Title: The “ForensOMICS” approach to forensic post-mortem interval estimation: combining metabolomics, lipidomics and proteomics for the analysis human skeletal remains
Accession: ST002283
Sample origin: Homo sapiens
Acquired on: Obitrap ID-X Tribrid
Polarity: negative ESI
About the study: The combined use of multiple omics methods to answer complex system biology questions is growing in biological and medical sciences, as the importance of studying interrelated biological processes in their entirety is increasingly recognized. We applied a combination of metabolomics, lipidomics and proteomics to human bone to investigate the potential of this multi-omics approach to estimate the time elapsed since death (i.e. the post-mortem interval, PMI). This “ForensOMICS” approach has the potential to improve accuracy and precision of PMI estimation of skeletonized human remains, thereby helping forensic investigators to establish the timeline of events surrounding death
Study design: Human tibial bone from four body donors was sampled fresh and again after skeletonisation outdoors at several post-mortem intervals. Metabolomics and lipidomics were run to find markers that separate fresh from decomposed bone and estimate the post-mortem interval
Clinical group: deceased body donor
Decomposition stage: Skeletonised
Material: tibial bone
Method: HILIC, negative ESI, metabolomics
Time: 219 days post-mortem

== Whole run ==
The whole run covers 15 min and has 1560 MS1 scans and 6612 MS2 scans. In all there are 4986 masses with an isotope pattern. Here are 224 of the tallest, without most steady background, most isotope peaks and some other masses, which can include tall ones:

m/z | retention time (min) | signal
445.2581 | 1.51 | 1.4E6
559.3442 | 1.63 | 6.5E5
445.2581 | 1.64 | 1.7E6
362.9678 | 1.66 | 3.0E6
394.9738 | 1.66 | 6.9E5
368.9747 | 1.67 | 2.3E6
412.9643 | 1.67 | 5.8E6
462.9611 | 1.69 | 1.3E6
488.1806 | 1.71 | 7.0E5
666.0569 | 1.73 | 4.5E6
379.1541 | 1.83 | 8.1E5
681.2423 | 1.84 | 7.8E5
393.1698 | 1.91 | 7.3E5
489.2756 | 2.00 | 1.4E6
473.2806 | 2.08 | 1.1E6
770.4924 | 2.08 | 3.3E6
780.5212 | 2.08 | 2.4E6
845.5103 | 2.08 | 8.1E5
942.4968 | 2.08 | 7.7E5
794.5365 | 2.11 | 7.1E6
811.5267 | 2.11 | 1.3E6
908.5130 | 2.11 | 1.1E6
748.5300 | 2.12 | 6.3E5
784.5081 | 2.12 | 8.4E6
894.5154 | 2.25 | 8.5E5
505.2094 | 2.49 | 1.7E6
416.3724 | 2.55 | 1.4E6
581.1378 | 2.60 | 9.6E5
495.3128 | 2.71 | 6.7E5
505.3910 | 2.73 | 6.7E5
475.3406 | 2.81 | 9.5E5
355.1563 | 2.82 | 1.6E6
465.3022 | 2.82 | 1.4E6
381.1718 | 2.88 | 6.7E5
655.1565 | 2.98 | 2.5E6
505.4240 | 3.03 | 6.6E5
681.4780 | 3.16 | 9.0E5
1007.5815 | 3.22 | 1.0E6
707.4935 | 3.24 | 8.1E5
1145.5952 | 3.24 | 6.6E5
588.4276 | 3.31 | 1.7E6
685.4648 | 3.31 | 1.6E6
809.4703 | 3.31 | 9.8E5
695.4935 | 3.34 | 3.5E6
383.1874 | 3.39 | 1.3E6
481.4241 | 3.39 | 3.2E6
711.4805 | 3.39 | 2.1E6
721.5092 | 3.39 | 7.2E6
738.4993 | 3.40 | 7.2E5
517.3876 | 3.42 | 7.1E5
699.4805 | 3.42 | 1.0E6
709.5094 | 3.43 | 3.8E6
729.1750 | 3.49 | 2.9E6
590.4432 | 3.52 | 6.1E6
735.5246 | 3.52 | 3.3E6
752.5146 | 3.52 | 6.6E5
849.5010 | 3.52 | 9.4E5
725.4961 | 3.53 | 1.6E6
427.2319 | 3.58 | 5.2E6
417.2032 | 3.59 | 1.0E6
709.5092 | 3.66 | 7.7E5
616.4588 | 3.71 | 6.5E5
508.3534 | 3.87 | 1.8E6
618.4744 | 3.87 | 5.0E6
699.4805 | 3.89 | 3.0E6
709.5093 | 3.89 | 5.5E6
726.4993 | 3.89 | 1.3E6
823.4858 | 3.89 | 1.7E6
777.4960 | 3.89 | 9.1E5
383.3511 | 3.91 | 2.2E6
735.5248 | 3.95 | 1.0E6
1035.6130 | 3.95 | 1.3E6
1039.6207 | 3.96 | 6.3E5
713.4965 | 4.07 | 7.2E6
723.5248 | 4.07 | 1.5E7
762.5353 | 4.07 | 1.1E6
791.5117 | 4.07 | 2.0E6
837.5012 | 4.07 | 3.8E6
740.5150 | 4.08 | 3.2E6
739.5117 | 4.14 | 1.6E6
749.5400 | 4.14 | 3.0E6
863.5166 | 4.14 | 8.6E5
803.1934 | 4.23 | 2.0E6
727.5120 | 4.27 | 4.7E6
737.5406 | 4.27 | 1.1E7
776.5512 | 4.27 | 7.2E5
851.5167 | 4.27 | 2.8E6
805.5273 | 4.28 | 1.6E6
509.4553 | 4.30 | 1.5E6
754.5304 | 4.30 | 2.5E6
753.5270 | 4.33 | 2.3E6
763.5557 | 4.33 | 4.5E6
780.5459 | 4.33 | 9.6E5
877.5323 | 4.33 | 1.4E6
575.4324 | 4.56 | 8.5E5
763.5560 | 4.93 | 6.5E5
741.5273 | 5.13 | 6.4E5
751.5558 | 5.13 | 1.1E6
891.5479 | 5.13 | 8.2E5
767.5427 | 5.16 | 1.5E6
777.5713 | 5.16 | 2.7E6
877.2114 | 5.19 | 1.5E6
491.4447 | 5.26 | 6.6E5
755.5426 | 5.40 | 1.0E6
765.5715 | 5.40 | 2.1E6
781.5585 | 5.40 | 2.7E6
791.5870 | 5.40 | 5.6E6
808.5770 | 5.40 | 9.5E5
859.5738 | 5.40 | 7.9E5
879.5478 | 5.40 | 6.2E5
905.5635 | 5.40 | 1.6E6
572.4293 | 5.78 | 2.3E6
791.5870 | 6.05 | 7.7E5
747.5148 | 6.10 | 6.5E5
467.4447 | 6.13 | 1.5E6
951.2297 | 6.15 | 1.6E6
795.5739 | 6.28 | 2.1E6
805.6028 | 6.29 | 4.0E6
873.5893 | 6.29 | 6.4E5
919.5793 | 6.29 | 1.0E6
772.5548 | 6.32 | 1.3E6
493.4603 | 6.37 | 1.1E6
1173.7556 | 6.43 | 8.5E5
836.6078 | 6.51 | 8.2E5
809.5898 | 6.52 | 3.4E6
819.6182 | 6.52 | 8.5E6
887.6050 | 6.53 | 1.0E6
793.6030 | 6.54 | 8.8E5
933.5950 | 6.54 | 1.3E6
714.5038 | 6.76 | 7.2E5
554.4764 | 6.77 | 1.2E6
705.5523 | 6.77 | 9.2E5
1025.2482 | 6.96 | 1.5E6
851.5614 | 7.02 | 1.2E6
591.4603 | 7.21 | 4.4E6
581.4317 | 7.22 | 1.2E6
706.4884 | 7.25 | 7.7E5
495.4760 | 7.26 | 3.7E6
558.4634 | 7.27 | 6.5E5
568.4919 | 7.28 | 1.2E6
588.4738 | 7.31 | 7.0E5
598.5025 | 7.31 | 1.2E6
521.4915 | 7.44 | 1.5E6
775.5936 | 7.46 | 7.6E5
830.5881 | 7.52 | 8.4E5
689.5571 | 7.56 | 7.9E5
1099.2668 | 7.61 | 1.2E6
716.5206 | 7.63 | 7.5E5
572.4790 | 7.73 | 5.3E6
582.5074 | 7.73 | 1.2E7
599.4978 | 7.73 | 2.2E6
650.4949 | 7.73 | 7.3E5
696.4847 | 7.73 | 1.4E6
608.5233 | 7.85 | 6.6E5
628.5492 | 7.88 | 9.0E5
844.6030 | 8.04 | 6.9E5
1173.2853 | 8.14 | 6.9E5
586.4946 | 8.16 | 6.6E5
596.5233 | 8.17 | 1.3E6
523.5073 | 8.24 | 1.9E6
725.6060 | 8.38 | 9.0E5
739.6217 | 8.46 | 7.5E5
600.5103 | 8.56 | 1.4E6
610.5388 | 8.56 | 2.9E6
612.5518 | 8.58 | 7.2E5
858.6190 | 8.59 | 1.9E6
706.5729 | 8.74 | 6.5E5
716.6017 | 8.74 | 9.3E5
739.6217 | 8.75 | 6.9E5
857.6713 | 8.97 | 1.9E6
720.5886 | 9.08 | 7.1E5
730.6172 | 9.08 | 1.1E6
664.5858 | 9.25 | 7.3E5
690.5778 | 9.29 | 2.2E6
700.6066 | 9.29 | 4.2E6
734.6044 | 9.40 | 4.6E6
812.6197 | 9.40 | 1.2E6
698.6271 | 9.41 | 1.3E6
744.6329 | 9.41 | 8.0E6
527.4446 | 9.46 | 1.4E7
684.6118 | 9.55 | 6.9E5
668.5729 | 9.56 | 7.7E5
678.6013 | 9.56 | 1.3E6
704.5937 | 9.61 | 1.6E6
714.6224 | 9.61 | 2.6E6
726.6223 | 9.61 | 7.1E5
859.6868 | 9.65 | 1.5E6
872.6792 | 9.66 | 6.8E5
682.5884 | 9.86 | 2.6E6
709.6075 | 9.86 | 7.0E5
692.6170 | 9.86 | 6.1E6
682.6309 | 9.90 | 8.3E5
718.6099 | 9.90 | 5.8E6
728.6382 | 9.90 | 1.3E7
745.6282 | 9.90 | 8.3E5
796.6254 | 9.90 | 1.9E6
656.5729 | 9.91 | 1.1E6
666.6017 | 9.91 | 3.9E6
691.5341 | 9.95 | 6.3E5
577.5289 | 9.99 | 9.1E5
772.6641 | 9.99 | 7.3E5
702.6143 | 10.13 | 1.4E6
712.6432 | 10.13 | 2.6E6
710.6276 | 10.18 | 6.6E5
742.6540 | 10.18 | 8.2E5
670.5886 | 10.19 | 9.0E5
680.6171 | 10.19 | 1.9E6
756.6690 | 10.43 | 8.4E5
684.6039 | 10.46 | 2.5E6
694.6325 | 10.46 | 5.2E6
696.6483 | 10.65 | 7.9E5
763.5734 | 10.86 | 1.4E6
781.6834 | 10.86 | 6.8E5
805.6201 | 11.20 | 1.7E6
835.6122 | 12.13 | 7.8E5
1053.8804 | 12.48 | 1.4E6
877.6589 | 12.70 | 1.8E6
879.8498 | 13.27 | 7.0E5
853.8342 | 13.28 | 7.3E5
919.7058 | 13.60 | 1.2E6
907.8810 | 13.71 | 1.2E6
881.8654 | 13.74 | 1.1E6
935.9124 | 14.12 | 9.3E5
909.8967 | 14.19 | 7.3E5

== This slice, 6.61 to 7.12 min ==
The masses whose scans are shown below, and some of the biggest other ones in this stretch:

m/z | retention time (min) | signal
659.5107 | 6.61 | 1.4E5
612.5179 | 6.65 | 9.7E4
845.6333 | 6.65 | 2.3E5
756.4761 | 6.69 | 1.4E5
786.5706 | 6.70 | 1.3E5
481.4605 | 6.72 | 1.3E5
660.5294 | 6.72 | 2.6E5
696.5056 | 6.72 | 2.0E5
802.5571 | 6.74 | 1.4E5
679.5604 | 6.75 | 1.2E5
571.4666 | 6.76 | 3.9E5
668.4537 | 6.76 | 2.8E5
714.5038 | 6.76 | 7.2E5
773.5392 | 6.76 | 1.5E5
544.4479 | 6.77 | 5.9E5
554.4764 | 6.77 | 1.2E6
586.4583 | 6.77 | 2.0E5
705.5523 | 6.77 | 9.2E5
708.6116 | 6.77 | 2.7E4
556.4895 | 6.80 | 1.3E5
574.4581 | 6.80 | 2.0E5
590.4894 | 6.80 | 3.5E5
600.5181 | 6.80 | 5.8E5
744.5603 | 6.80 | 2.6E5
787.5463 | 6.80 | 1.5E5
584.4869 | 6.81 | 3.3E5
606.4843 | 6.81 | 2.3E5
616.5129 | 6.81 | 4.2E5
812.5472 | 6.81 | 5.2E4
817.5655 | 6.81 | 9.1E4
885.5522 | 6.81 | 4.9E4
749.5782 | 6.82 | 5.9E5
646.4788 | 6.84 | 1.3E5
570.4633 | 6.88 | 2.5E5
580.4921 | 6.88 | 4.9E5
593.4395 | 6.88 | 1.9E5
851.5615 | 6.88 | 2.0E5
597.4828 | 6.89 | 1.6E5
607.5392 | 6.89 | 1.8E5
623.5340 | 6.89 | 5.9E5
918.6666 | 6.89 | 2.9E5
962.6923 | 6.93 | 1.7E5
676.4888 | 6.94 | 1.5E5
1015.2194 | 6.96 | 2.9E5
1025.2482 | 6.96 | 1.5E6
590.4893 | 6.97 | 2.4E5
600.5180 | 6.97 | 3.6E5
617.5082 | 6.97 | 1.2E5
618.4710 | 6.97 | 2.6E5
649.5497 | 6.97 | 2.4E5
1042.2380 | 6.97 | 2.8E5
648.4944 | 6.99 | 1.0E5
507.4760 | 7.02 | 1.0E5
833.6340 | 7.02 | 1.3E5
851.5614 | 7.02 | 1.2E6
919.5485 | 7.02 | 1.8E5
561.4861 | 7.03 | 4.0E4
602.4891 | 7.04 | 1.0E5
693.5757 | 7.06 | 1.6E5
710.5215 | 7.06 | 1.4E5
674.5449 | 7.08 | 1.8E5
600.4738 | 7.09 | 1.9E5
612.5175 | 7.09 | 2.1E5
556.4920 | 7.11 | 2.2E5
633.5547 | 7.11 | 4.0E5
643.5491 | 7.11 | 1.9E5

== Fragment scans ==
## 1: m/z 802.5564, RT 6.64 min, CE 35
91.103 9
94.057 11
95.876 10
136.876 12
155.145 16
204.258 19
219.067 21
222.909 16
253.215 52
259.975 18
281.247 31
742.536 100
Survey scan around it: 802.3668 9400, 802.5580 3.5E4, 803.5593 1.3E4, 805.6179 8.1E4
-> phosphatidylcholine; PC 16:1_18:1; C42H80NO8P; [M+HCOO]-.
Assigned peaks: 742.536 = C41H77NO8P- (loss of C2H4O2); 281.247 = C18H33O2-; 253.215 = C16H29O2-; 219.067 = C12H11O4-

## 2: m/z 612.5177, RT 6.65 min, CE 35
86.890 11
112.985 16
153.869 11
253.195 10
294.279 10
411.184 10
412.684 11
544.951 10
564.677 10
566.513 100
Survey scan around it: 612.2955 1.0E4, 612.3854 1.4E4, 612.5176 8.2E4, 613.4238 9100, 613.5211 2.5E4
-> Ion formula probably C36H70NO6-. Confidence 0.69.
Assigned peaks: 566.513 = C35H68NO4- (loss of CH2O2); 294.279 = C19H36NO-; 253.195 = C19H25-

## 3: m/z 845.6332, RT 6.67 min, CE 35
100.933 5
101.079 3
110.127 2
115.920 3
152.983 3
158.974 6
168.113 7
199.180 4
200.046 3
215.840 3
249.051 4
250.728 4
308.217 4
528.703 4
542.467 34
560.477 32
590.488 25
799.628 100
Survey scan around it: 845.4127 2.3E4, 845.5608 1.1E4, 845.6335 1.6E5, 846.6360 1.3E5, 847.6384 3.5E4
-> Ion formula probably C48H85N4O8-. Confidence 0.54.
Assigned peaks: 799.628 = C47H83N4O6- (loss of CH2O2); 542.467 = C34H60N3O2-; 308.217 = C13H30N3O5-; 249.051 = C11H9N2O5-; 199.180 = C11H23N2O-; 168.113 = C8H14N3O-

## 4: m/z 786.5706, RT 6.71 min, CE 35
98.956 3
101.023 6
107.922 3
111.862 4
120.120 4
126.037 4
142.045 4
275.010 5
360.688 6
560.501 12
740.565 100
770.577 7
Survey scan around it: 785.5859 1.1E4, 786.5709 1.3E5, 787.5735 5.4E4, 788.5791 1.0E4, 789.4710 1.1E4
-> The ion is C43H80NO11-. Confidence 1.00. Class: Sphingolipids.
Assigned peaks: 740.565 = C42H78NO9- (loss of CH2O2); 560.501 = C36H66NO3-; 101.023 = C4H5O3-

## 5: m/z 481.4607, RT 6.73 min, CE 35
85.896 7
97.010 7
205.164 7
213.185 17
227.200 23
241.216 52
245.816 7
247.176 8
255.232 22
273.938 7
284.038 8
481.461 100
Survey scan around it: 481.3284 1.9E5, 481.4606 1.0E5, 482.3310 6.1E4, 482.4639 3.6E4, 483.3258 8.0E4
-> Ion formula probably C31H61O3-. Confidence 0.82. Class: Fatty Acyls. The spectrum may be mixed.
Assigned peaks: 481.461 = C31H61O3- (precursor); 255.232 = C16H31O2-; 241.216 = C15H29O2-; 227.200 = C14H27O2-; 213.185 = C13H25O2-

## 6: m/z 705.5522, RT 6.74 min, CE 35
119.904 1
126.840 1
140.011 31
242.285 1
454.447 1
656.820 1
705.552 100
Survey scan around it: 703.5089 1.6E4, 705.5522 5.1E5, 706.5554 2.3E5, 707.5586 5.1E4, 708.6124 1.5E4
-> A weak lead: PE-Cer 36:0;O3, C38H79N2O7P, [M-H]-. Confidence 0.56.
Assigned peaks: 705.552 = C38H78N2O7P- (precursor); 140.011 = C2H7NO4P-

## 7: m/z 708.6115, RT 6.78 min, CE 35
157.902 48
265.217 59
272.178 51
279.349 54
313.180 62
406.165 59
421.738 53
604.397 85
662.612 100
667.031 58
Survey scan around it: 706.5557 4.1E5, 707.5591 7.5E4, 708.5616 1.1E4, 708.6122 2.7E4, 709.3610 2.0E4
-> Ion formula probably C43H82NO6-. This scan alone may not settle the call.

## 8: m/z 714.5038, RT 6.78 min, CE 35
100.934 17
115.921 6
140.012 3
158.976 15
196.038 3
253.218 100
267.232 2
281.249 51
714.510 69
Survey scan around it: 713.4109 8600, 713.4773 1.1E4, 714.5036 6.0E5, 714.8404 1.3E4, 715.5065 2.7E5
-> phosphatidylethanolamine; PE 16:1_18:1; C39H74NO8P; [M-H]-.
Assigned peaks: 714.510 = C39H73NO8P- (precursor); 281.249 = C18H33O2-; 253.218 = C16H29O2-

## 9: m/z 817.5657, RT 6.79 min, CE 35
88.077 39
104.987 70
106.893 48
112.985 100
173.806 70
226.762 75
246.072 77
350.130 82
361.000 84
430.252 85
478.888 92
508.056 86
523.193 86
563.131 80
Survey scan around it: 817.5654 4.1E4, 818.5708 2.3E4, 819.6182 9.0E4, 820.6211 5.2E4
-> Ion formula probably C41H83N2NaO10P-. This ion alone may not settle the call.

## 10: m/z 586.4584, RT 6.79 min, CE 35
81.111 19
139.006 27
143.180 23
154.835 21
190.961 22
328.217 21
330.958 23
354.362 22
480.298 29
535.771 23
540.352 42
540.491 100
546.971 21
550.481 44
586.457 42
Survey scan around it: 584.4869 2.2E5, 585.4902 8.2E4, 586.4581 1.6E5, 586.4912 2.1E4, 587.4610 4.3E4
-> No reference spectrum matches. No confident formula. Mass differences fit HCl to 550.481.

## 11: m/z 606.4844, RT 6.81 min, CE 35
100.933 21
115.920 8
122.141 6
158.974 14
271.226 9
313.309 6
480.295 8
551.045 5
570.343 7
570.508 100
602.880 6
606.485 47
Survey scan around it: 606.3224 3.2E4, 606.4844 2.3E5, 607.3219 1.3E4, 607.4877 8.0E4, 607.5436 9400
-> Ion C34H69ClNO5-, likely [M+Cl]- of C34H69NO5; structure open. Confidence 0.83. Class: Sphingolipids.
Assigned peaks: 606.485 = C34H69ClNO5- (precursor); 570.508 = C34H68NO5- (loss of HCl); 313.309 = C20H41O2-; 271.226 = C16H31O3-

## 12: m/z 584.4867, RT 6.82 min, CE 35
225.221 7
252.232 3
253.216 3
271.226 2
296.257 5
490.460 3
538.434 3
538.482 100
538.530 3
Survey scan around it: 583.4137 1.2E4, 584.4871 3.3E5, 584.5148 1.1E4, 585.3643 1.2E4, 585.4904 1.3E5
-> The ion is C34H66NO6-. Confidence 0.99.
Assigned peaks: 538.482 = C33H64NO4- (loss of CH2O2); 296.257 = C18H34NO2-; 225.221 = C15H29O-

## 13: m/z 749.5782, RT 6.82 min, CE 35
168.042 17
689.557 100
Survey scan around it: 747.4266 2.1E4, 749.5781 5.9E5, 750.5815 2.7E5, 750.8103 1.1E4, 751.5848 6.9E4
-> A weak lead: PE-Cer 36:0;O2, C38H79N2O6P, [M+CH3COO]-. Confidence 0.65.
Assigned peaks: 689.557 = C38H78N2O6P- (loss of C2H4O2); 168.042 = C4H11NO4P-

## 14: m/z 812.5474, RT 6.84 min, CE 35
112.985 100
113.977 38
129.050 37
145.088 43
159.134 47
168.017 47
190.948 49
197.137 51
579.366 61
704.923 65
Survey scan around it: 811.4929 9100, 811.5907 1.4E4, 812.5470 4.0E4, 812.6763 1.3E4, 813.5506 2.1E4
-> Ion formula probably C42H79NNaO12-. This ion alone may not settle the call.

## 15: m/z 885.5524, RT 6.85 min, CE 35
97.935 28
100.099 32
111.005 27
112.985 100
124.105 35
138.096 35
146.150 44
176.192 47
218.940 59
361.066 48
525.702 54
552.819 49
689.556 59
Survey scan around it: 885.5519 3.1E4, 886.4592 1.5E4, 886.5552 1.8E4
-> Ion formula probably C47H82O13P-. This scan alone may not settle the call. Much of the strong signal is not assigned to this ion.

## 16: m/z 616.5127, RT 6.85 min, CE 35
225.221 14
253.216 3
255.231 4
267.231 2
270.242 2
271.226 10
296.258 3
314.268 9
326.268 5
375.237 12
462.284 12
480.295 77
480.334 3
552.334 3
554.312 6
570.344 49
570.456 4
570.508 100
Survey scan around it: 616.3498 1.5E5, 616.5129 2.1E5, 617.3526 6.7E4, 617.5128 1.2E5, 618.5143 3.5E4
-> Appears at about the same time as scan 11, and the two masses fit one molecule, C34H69NO5, as [M+Cl]- there and [M+HCOO]- here. That would make the ion C35H70NO7-.

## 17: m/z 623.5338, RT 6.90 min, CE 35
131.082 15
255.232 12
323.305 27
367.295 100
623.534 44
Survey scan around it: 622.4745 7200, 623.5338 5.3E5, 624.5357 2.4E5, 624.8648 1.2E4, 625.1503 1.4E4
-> Ion C37H71N2O5-, likely [M-H]- of C37H72N2O5; structure open. Confidence 0.99. Class: Carboxylic acids and derivatives.
Assigned peaks: 623.534 = C37H71N2O5- (precursor); 367.295 = C21H39N2O3-; 323.305 = C20H39N2O-; 255.232 = C16H31O2-; 131.082 = C5H11N2O2-
Ranked candidates for C37H72N2O5 [M-H]-: 29% CCCCCCCCCCCCCCCC(=O)OC(CCCCCCCC)CCCCCCC(=O)NC(CCCN)C(=O)O; 22% CCCCCCCCCCCCCCCC(=O)OC(CCCCCCCCCCCCC)CC(=O)NC(CCCN)C(=O)O; 49% something else

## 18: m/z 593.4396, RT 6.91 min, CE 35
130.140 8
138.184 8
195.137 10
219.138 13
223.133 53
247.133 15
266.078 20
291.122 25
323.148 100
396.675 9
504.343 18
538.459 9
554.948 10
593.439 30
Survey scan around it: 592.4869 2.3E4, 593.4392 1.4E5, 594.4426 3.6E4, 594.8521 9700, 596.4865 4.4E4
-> Ion C35H61O7-, likely [M-H]- of C35H62O7; structure open. Confidence 0.73.
Assigned peaks: 593.439 = C35H61O7- (precursor); 323.148 = C17H23O6-; 291.122 = C16H19O5-; 247.133 = C15H19O3-; 223.133 = C13H19O3-; 219.138 = C14H19O2-; 195.137 = C12H19O2-

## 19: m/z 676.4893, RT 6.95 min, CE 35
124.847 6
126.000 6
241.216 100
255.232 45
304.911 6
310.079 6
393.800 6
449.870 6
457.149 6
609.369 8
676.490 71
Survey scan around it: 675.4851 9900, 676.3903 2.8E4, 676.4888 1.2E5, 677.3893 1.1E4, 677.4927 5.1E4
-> Probably PE 31:0, C36H72NO8P, as [M-H]-. Confidence 0.73.
Assigned peaks: 676.490 = C36H71NO8P- (precursor); 255.232 = C16H31O2-; 241.216 = C15H29O2-

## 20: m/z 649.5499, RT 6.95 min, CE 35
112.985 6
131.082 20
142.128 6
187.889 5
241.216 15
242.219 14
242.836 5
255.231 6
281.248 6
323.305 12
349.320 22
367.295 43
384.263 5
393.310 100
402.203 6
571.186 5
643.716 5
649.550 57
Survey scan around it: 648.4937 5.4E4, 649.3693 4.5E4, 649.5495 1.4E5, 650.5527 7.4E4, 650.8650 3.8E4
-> Ion C39H73N2O5-, likely [M-H]- of C39H74N2O5; structure open. Confidence 0.96. Class: Carboxylic acids and derivatives.
Assigned peaks: 649.550 = C39H73N2O5- (precursor); 393.310 = C23H41N2O3-; 367.295 = C21H39N2O3-; 349.320 = C22H41N2O-; 323.305 = C20H39N2O-; 281.248 = C18H33O2-; 255.231 = C16H31O2-; 241.216 = C15H29O2-; 131.082 = C5H11N2O2-
Ranked candidates for C39H74N2O5 [M-H]-: 28% CCCCCCCCC=CC(CCCCCCC(=O)NC(CCCN)C(=O)O)OC(=O)CCCCCCCCCCCCCCC; 10% CCCCCCCCC=CCCCCCCCC(=O)OC(CCCCCCCC)CCCCCCC(=O)NC(CCCN)C(=O)O; 62% something else

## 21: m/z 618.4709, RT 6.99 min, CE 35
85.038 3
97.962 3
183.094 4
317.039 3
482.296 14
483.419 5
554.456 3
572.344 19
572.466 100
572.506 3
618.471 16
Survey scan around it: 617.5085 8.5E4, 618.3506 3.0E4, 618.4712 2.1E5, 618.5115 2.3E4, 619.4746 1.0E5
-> The ion is C37H64NO6-. Confidence 0.96.
Assigned peaks: 618.471 = C37H64NO6- (precursor); 572.466 = C36H62NO4- (loss of CH2O2); 483.419 = C33H55O2- (loss of C4H9NO4)

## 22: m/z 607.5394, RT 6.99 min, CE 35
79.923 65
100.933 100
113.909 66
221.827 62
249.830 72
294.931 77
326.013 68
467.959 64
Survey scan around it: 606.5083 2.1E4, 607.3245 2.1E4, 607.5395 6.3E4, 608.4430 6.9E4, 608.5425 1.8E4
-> Reads as inorganic or metal-containing ion. Confidence 0.65.

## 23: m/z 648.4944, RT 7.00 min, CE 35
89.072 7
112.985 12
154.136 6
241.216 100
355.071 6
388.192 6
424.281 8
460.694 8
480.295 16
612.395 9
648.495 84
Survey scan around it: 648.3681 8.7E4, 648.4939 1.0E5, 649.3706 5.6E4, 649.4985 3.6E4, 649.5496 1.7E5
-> The ion is C35H71NO7P-. Confidence 0.99. Class: Glycerophospholipids.
Assigned peaks: 648.495 = C35H71NO7P- (precursor); 424.281 = C20H43NO6P-; 241.216 = C15H29O2-

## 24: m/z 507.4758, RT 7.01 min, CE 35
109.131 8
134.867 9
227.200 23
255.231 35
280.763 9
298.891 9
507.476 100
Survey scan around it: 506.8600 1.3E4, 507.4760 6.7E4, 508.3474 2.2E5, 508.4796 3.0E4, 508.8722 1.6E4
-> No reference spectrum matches. Candidate ion formulas, none certain: C33H63O3-, score 0.42.

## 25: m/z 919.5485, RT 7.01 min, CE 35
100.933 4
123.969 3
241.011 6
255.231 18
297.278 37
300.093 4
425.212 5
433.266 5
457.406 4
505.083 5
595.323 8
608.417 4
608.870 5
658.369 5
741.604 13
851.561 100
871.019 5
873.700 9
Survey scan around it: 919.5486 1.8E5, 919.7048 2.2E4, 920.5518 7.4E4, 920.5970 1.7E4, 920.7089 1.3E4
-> A weak lead: PI 35:0, C44H85O13P, [M-H+HCOONa]-. This ion alone may not settle the call. Confidence 0.68.
Assigned peaks: 457.406 = C31H53O2-; 297.278 = C19H37O2-; 255.231 = C16H31O2-

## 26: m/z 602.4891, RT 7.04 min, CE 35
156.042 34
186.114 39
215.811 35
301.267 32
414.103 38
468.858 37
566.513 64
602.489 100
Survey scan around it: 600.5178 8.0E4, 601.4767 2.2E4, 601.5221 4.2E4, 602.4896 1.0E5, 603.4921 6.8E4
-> Ion formula probably C34H69NO5P-. This ion alone may not settle the call.

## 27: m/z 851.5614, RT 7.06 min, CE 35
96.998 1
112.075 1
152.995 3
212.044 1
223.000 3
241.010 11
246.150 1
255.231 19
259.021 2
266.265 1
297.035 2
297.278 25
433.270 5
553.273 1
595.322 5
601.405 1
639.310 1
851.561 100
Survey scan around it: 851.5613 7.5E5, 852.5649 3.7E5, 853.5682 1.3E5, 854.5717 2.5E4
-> Appears at about the same time as scan 25, and the two masses fit one molecule, C44H85O13P, as [M-H+HCOONa]- there and [M-H]- here. [M-H]- of PI 16:0_19:0, C44H85O13P (rule-based lipid annotation).
Assigned peaks: 851.561 = C44H84O13P- (precursor); 595.322 = C28H52O11P-; 553.273 = C25H46O11P-; 297.278 = C19H37O2-; 259.021 = C6H12O9P-; 255.231 = C16H31O2-; 241.010 = C6H10O8P-; 223.000 = C6H8O7P-; 152.995 = C3H6O5P-

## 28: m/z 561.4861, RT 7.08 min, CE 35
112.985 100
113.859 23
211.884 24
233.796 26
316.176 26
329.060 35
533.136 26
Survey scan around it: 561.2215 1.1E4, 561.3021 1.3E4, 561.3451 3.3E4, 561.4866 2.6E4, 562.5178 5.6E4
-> The ion is C36H65O4-. This scan alone may not settle the call. Much of the strong signal is not assigned to this ion. The spectrum may be mixed.

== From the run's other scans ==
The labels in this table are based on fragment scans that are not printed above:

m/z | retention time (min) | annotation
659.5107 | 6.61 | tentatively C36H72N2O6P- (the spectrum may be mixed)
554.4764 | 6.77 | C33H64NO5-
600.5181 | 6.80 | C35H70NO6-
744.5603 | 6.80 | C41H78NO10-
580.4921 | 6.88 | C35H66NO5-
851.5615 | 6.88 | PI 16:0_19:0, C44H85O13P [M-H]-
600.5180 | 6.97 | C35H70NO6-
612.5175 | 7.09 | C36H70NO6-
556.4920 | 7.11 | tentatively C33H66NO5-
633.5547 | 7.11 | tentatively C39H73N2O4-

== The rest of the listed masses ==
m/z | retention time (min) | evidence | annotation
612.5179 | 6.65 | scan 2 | tentatively C36H70NO6-
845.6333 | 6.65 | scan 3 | tentatively C48H85N4O8-
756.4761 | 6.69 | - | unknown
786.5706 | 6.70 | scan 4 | C43H80NO11-
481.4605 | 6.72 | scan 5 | tentatively C31H61O3- (the spectrum may be mixed)
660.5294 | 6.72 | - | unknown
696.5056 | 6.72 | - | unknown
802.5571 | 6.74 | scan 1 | PC 16:1_18:1, C42H80NO8P [M+HCOO]-
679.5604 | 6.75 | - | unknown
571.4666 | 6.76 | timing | probably [M+NO3]- of the molecule that gives 554.4764 (C32H63NO3)
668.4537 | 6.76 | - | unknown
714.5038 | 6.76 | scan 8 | PE 16:1_18:1, C39H74NO8P [M-H]-
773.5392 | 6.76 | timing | probably [M-H+HCOONa]- of the molecule that gives 705.5523 (tentatively PE-Cer 36:0;O3)
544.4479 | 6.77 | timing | probably [M+Cl]- of the molecule that gives 554.4764 (C32H63NO3)
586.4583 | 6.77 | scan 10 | unknown
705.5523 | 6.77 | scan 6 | tentatively PE-Cer 36:0;O3, C38H79N2O7P [M-H]-
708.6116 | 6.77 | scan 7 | tentatively C43H82NO6-
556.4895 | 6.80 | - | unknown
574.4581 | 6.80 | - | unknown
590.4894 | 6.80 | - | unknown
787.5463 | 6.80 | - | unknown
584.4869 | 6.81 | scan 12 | C34H66NO6-
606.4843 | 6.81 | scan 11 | probably C34H69NO5 [M+Cl]-
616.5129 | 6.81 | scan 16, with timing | probably [M+HCOO]- of the molecule that gives 606.4843 (C34H69NO5)
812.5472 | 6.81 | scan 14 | tentatively C42H79NNaO12-
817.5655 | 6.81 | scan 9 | tentatively C41H83N2NaO10P-
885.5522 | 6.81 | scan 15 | tentatively C47H82O13P- (the spectrum may be mixed)
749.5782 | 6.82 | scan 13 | tentatively PE-Cer 36:0;O2, C38H79N2O6P [M+CH3COO]-
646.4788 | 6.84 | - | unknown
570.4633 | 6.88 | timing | probably [M+Cl]- of the molecule that gives 580.4921 (C34H65NO3)
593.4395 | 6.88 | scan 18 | probably C35H62O7 [M-H]-
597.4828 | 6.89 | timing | probably [M+NO3]- of the molecule that gives 580.4921 (C34H65NO3)
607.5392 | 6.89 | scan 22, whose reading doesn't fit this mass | unknown
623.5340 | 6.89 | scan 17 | probably C37H72N2O5 [M-H]-
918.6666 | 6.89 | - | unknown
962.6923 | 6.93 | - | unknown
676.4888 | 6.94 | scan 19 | likely PE 31:0, C36H72NO8P [M-H]-
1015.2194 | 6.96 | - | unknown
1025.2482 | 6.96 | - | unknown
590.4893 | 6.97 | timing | probably [M+Cl]- of the molecule that gives 600.5180 (C34H69NO4)
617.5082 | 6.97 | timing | probably [M+NO3]- of the molecule that gives 600.5180 (C34H69NO4)
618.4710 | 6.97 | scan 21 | C37H64NO6-
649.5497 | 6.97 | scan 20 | probably C39H74N2O5 [M-H]-
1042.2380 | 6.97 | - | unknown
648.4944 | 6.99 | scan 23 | C35H71NO7P-
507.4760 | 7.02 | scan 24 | unknown
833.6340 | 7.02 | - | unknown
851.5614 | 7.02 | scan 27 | PI 16:0_19:0, C44H85O13P [M-H]-
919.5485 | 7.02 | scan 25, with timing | probably [M-H+HCOONa]- of the molecule that gives 851.5614 (PI 16:0_19:0)
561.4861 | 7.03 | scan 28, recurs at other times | probably C36H65O4- (the spectrum may be mixed) (perhaps background, or a peak's tail)
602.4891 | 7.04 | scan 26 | tentatively C34H69NO5P-
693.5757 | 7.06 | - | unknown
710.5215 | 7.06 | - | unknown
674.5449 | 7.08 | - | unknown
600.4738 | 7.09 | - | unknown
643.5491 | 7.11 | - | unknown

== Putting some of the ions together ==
- At 6.77 min, 2 masses probably come from one molecule, tentatively PE-Cer 36:0;O3 (C38H79N2O7P): 705.5523 [M-H]- and 773.5392 [M-H+HCOONa]-.
- At 6.77 min, 3 masses probably come from one molecule, C32H63NO3: 554.4764 [M+HCOO]-, 544.4479 [M+Cl]- and 571.4666 [M+NO3]-.
- At 6.81 min, 2 masses probably come from one molecule, C34H69NO5: 606.4843 [M+Cl]- and 616.5129 [M+HCOO]-.
- At 6.88 min, 3 masses probably come from one molecule, C34H65NO3: 580.4921 [M+HCOO]-, 570.4633 [M+Cl]- and 597.4828 [M+NO3]-.
- At 6.97 min, 3 masses probably come from one molecule, C34H69NO4: 600.5180 [M+HCOO]-, 590.4893 [M+Cl]- and 617.5082 [M+NO3]-.
- At 7.02 min, 2 masses probably come from one molecule, PI 16:0_19:0 (C44H85O13P): 851.5614 [M-H]- and 919.5485 [M-H+HCOONa]-.